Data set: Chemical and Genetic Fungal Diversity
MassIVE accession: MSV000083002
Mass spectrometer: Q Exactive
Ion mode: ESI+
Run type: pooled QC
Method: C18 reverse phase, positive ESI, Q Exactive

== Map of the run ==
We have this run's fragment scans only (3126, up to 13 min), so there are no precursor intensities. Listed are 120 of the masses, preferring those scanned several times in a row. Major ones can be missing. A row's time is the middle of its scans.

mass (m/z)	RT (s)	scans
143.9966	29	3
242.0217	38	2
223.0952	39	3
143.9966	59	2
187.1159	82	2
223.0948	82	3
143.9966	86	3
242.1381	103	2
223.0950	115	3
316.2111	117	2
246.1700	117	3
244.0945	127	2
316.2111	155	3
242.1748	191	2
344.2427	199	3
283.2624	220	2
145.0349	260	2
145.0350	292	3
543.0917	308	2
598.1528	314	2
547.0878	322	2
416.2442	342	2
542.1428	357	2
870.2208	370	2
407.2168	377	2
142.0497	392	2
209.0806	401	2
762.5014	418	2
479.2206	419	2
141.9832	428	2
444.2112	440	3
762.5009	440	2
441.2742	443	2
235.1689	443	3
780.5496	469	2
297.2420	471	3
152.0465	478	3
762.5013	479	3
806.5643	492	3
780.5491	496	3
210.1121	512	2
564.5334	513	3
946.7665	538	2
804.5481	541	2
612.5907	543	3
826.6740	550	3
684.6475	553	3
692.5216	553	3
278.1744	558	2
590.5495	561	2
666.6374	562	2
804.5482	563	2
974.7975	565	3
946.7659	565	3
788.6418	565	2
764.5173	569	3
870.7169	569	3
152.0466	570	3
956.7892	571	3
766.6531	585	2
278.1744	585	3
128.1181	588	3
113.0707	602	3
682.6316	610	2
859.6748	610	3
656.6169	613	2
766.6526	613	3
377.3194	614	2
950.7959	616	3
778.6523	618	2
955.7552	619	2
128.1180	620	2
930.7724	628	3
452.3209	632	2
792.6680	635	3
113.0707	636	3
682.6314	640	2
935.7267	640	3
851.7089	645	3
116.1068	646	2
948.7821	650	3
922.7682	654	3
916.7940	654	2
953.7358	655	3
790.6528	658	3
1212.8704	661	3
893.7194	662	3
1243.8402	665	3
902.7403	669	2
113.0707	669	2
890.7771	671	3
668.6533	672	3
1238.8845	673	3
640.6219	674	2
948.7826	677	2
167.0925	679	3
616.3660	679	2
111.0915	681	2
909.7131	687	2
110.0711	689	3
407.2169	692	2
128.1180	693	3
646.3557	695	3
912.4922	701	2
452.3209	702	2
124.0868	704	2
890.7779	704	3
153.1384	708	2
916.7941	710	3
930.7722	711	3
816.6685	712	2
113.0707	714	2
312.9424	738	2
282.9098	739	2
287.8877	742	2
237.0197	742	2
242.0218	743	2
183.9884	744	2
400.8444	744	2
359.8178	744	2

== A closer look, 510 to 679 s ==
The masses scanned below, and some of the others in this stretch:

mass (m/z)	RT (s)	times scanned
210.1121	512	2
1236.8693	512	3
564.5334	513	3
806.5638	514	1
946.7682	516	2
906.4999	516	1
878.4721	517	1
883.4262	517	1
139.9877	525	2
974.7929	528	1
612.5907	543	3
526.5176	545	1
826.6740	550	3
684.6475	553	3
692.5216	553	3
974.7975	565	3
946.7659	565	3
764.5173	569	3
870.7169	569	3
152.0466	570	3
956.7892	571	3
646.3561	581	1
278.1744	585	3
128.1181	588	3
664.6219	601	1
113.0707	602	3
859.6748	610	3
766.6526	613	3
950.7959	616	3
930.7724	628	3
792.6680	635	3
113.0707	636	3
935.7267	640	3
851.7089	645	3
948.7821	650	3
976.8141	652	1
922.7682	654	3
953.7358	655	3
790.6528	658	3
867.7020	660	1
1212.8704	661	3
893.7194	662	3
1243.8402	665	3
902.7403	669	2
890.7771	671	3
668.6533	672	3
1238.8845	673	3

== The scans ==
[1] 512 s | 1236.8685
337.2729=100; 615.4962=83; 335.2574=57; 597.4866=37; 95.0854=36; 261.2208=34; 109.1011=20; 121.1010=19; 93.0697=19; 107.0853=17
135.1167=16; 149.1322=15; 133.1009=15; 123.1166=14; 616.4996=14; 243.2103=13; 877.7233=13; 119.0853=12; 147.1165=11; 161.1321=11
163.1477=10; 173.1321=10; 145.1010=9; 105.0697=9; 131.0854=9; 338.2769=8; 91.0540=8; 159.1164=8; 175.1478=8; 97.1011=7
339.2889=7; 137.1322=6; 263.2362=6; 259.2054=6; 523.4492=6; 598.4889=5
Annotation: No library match. Formula: undetermined. Fragments with one fitting formula: 173.1321 C13H17+, 163.1477 C12H19+, 161.1321 C12H17+, 159.1164 C12H15+, 149.1322 C11H17+, 147.1165 C11H15+, 145.1010 C11H13+, 137.1322 C10H17+, 135.1167 C10H15+, 133.1009 C10H13+, 131.0854 C10H11+, 123.1166 C9H15+, 121.1010 C9H13+, 119.0853 C9H11+, 109.1011 C8H13+, 107.0853 C8H11+, 105.0697 C8H9+, 97.1011 C7H13+, 95.0854 C7H11+, 93.0697 C7H9+, 91.0540 C7H7+.

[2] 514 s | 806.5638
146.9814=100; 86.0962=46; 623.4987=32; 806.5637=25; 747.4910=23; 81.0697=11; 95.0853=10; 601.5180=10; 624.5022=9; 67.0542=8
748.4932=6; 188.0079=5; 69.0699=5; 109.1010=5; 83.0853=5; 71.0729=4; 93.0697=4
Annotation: Tentative composition C44H82NNaO8P+. (p = 0.88).
Assigned peaks: 67.0542 C5H7+; 69.0699 C5H9+; 81.0697 C6H9+; 83.0853 C6H11+; 86.0962 C5H12N+; 93.0697 C7H9+; 95.0853 C7H11+; 109.1010 C8H13+; 146.9814 C2H5NaO4P+; 188.0079 C4H8NNaO4P+; 601.5180 C39H69O4+; 747.4910 C41H73NaO8P+; 806.5637 C44H82NNaO8P+ precursor

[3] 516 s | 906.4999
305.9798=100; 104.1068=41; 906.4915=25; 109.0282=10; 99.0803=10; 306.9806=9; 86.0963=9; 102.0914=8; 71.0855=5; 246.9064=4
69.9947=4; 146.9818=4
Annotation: Tentative composition C44H76NO18+. This scan alone may not settle the call.

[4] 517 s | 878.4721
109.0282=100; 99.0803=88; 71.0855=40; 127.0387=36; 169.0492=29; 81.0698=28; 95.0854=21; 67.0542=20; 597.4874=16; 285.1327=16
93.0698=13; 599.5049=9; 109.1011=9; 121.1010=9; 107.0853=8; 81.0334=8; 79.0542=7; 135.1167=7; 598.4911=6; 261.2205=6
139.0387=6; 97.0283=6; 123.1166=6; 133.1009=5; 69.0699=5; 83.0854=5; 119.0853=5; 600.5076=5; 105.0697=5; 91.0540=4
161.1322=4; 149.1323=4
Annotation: Likely formula C42H68O18 ([M+NH4]+, ion C42H72NO18+). (p = 0.78).
Assigned peaks: 67.0542 C5H7+; 69.0699 C5H9+; 71.0855 C5H11+; 79.0542 C6H7+; 81.0334 C5H5O+; 81.0698 C6H9+; 83.0854 C6H11+; 91.0540 C7H7+; 93.0698 C7H9+; 95.0854 C7H11+; 97.0283 C5H5O2+; 99.0803 C6H11O+; 105.0697 C8H9+; 107.0853 C8H11+; 109.0282 C6H5O2+; 109.1011 C8H13+; 119.0853 C9H11+; 121.1010 C9H13+; 123.1166 C9H15+; 127.0387 C6H7O3+; 133.1009 C10H13+; 135.1167 C10H15+; 139.0387 C7H7O3+; 149.1323 C11H17+; 161.1322 C12H17+; 169.0492 C8H9O4+; 261.2205 C18H29O+; 285.1327 C14H21O6+; 597.4874 C39H65O4+

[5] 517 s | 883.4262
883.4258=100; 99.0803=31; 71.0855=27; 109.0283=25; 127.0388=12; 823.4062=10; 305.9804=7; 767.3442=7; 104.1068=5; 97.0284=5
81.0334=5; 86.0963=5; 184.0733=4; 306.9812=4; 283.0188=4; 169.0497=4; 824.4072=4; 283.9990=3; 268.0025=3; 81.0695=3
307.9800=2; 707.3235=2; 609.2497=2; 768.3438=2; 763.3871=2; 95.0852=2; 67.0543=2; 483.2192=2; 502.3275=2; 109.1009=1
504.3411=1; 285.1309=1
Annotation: Elutes with scan 4, and the two masses fit one molecule, C42H68O18, as [M+NH4]+ there and [M+Na]+ here. From this scan alone: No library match. Formula: undetermined. Neutral losses: C2H4O2 to 823.4062. Fragments with one fitting formula: 127.0388 C6H7O3+, 109.0283 C6H5O2+, 104.1068 C5H14NO+, 99.0803 C6H11O+, 97.0284 C5H5O2+, 95.0852 C7H11+, 86.0963 C5H12N+, 81.0695 C6H9+, 81.0334 C5H5O+, 71.0855 C5H11+, 67.0543 C5H7+.

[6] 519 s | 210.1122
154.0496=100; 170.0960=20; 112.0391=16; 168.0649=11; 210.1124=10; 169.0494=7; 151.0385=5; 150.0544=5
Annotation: Likely formula C11H15NO3 ([M+H]+, ion C11H16NO3+). (p = 0.86).
Assigned peaks: 112.0391 C5H6NO2+; 150.0544 C8H8NO2+; 151.0385 C8H7O3+; 154.0496 C7H8NO3+; 168.0649 C8H10NO3+; 210.1124 C11H16NO3+ precursor

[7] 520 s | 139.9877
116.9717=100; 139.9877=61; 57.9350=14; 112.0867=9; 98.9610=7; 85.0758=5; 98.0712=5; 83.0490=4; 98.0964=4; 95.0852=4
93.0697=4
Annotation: Likely nickel adduct ion: NiC4H6N2+. (p = 0.60)

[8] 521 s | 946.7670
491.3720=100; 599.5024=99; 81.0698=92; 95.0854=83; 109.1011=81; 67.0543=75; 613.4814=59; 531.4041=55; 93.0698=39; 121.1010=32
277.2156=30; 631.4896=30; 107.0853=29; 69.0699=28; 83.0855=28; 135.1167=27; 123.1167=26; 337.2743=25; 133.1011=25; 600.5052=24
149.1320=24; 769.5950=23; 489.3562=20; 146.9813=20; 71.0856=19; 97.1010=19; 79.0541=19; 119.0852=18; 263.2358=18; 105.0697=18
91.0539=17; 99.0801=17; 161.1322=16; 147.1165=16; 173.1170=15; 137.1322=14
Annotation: Tentative composition C57H104NO9+.
Assigned peaks: 67.0543 C5H7+; 69.0699 C5H9+; 71.0856 C5H11+; 79.0541 C6H7+; 81.0698 C6H9+; 83.0855 C6H11+; 91.0539 C7H7+; 93.0698 C7H9+; 95.0854 C7H11+; 97.1010 C7H13+; 99.0801 C6H11O+; 105.0697 C8H9+; 107.0853 C8H11+; 109.1011 C8H13+; 119.0852 C9H11+; 121.1010 C9H13+; 123.1167 C9H15+; 133.1011 C10H13+; 135.1167 C10H15+; 137.1322 C10H17+; 147.1165 C11H15+; 149.1320 C11H17+; 161.1322 C12H17+; 173.1170 C9H17O3+; 263.2358 C18H31O+; 277.2156 C18H29O2+; 337.2743 C21H37O3+; 489.3562 C30H49O5+; 491.3720 C30H51O5+; 531.4041 C33H55O5+; 599.5024 C39H67O4+; 613.4814 C39H65O5+

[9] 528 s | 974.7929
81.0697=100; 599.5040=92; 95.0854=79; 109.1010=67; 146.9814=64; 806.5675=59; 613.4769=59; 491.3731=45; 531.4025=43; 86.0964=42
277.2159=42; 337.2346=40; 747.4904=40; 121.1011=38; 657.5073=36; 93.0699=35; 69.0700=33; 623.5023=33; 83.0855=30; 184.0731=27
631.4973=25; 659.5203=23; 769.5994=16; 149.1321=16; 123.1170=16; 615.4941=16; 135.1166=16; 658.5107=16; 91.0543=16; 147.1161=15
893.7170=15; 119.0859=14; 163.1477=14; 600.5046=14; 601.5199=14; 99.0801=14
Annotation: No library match. Formula: undetermined. Fragments with one fitting formula: 163.1477 C12H19+, 149.1321 C11H17+, 147.1161 C11H15+, 135.1166 C10H15+, 123.1170 C9H15+, 121.1011 C9H13+, 119.0859 C9H11+, 109.1010 C8H13+, 99.0801 C6H11O+, 95.0854 C7H11+, 93.0699 C7H9+, 91.0543 C7H7+, 86.0964 C5H12N+, 83.0855 C6H11+, 81.0697 C6H9+, 69.0700 C5H9+.

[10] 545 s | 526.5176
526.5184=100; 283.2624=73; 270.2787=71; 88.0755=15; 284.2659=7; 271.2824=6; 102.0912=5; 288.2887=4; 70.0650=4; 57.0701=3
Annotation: The ion is C33H68NO3+. (p = 0.98).
Assigned peaks: 57.0701 C4H9+; 270.2787 C17H36NO+; 283.2624 C18H35O2+; 288.2887 C17H38NO2+; 526.5184 C33H68NO3+ precursor

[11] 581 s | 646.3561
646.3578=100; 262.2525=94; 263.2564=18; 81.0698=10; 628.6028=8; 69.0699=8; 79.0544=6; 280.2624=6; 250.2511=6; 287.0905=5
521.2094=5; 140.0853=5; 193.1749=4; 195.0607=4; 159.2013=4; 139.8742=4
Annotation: Likely formula C31H53N5O7 ([M+K]+, ion C31H53KN5O7+). (p = 0.91). Class: Peptidomimetics. Another ion of the same compound would help confirm this.
Assigned peaks: 69.0699 C5H9+; 79.0544 C6H7+; 81.0698 C6H9+; 195.0607 C5H11N2O6+; 262.2525 C18H32N+; 280.2624 C18H34NO+; 646.3578 C31H53KN5O7+ precursor

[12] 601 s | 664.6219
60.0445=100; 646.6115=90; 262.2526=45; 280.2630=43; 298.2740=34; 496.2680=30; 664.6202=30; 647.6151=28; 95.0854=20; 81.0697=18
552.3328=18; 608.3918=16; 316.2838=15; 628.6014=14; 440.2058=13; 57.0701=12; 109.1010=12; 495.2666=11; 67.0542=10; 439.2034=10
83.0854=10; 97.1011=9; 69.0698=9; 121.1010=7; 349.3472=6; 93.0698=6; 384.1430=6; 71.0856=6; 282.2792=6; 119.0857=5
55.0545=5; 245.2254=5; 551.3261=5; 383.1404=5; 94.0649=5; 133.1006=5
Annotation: The ion is C42H82NO4+. (p = 1.00).
Assigned peaks: 55.0545 C4H7+; 57.0701 C4H9+; 60.0445 C2H6NO+; 67.0542 C5H7+; 69.0698 C5H9+; 71.0856 C5H11+; 81.0697 C6H9+; 83.0854 C6H11+; 93.0698 C7H9+; 94.0649 C6H8N+; 95.0854 C7H11+; 97.1011 C7H13+; 109.1010 C8H13+; 119.0857 C9H11+; 121.1010 C9H13+; 133.1006 C10H13+; 245.2254 C18H29+; 262.2526 C18H32N+; 280.2630 C18H34NO+; 282.2792 C18H36NO+; 298.2740 C18H36NO2+; 316.2838 C18H38NO3+; 349.3472 C24H45O+; 628.6014 C42H78NO2+; 646.6115 C42H80NO3+; 664.6202 C42H82NO4+ precursor

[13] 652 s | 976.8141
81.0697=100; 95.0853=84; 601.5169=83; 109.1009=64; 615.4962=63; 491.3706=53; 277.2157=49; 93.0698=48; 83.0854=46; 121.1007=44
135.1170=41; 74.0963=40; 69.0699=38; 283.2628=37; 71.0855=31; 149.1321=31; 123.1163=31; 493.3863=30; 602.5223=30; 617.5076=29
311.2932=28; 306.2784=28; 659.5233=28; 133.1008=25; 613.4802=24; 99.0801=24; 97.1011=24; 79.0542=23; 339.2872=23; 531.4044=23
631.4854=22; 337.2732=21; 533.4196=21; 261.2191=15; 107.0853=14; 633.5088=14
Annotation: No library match. Formula: undetermined. Fragments with one fitting formula: 149.1321 C11H17+, 135.1170 C10H15+, 133.1008 C10H13+, 123.1163 C9H15+, 121.1007 C9H13+, 109.1009 C8H13+, 107.0853 C8H11+, 99.0801 C6H11O+, 97.1011 C7H13+, 95.0853 C7H11+, 93.0698 C7H9+, 83.0854 C6H11+, 81.0697 C6H9+, 79.0542 C6H7+, 74.0963 C4H12N+, 71.0855 C5H11+, 69.0699 C5H9+.

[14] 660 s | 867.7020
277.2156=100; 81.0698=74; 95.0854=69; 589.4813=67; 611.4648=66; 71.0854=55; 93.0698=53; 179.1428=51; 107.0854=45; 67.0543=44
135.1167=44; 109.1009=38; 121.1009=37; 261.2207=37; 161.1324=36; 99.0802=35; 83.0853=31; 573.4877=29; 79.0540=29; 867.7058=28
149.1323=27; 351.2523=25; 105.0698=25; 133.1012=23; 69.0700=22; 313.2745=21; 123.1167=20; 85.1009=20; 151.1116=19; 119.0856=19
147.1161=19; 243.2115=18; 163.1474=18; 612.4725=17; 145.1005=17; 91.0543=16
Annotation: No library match. Formula: undetermined. Fragments with one fitting formula: 163.1474 C12H19+, 161.1324 C12H17+, 151.1116 C10H15O+, 149.1323 C11H17+, 147.1161 C11H15+, 145.1005 C11H13+, 135.1167 C10H15+, 133.1012 C10H13+, 123.1167 C9H15+, 121.1009 C9H13+, 119.0856 C9H11+, 109.1009 C8H13+, 107.0854 C8H11+, 105.0698 C8H9+, 99.0802 C6H11O+, 95.0854 C7H11+, 93.0698 C7H9+, 91.0543 C7H7+, 85.1009 C6H13+, 83.0853 C6H11+, 81.0698 C6H9+, 79.0540 C6H7+, 71.0854 C5H11+, 69.0700 C5H9+, 67.0543 C5H7+.

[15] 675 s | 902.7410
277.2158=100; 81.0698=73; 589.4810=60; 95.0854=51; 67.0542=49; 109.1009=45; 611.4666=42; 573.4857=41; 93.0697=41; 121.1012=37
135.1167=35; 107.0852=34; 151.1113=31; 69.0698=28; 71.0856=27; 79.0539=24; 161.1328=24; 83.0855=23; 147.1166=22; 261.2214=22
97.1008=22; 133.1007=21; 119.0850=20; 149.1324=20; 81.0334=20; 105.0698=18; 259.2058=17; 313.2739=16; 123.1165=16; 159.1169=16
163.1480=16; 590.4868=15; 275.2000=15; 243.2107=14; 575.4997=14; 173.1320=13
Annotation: Tentative composition C55H100NO8+.
Assigned peaks: 67.0542 C5H7+; 69.0698 C5H9+; 71.0856 C5H11+; 79.0539 C6H7+; 81.0334 C5H5O+; 81.0698 C6H9+; 83.0855 C6H11+; 93.0697 C7H9+; 95.0854 C7H11+; 97.1008 C7H13+; 105.0698 C8H9+; 107.0852 C8H11+; 109.1009 C8H13+; 119.0850 C9H11+; 121.1012 C9H13+; 123.1165 C9H15+; 133.1007 C10H13+; 135.1167 C10H15+; 147.1166 C11H15+; 149.1324 C11H17+; 151.1113 C10H15O+; 159.1169 C12H15+; 161.1328 C12H17+; 163.1480 C12H19+; 173.1320 C13H17+; 243.2107 C18H27+; 259.2058 C18H27O+; 261.2214 C18H29O+; 275.2000 C18H27O2+; 277.2158 C18H29O2+; 313.2739 C19H37O3+; 573.4857 C37H65O4+; 589.4810 C37H65O5+

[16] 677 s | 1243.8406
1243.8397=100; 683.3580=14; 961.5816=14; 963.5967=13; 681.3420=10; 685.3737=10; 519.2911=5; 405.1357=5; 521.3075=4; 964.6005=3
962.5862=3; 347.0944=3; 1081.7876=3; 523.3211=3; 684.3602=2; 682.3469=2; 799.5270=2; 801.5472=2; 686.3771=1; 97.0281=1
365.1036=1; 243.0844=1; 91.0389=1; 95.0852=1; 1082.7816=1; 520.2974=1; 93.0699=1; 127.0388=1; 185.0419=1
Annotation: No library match. Formula: undetermined. Neutral losses: C6H10O5 to 1081.7876. Fragments with one fitting formula: 97.0281 C5H5O2+, 95.0852 C7H11+, 91.0389 C3H7O3+.

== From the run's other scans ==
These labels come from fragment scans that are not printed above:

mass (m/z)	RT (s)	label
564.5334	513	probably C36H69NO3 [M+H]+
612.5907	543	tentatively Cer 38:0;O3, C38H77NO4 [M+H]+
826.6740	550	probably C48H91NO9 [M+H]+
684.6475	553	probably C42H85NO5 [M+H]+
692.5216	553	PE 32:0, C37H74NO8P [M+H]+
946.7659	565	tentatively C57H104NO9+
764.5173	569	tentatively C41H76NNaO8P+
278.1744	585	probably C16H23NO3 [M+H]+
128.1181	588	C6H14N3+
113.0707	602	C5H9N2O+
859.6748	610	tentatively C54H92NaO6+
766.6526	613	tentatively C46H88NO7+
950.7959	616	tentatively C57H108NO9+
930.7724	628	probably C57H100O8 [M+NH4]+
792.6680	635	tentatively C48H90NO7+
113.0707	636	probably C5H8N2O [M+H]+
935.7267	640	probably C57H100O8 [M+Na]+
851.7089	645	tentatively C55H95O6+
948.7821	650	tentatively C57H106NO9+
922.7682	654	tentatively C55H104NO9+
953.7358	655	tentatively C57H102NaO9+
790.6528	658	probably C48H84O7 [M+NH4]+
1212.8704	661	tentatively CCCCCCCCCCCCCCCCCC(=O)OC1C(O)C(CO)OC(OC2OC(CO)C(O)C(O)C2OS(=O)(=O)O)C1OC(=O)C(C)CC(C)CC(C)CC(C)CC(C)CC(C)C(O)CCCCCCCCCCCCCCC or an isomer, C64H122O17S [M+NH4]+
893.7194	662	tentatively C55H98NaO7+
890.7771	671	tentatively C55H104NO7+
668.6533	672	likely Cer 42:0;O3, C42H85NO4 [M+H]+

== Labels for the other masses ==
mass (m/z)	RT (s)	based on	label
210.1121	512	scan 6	probably C11H15NO3 [M+H]+
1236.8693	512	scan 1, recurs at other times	unknown (perhaps background, or a peak's tail)
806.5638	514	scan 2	tentatively C44H82NNaO8P+
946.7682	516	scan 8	tentatively C57H104NO9+
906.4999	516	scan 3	tentatively C44H76NO18+
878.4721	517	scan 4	probably C42H68O18 [M+NH4]+
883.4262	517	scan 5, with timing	probably [M+Na]+ of the molecule that gives 878.4721 (C42H68O18)
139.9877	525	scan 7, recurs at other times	probably a nickel adduct ion (perhaps background, or a peak's tail)
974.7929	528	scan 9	unknown
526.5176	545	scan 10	C33H68NO3+
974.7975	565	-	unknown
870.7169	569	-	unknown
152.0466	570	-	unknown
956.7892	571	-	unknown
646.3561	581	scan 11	probably C31H53N5O7 [M+K]+
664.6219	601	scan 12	C42H82NO4+
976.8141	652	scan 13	unknown
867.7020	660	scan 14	unknown
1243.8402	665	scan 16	unknown
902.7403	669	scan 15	tentatively C55H100NO8+
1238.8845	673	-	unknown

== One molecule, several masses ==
- At 517 s, 2 masses probably come from one molecule, C42H68O18: 878.4721 [M+NH4]+ and 883.4262 [M+Na]+.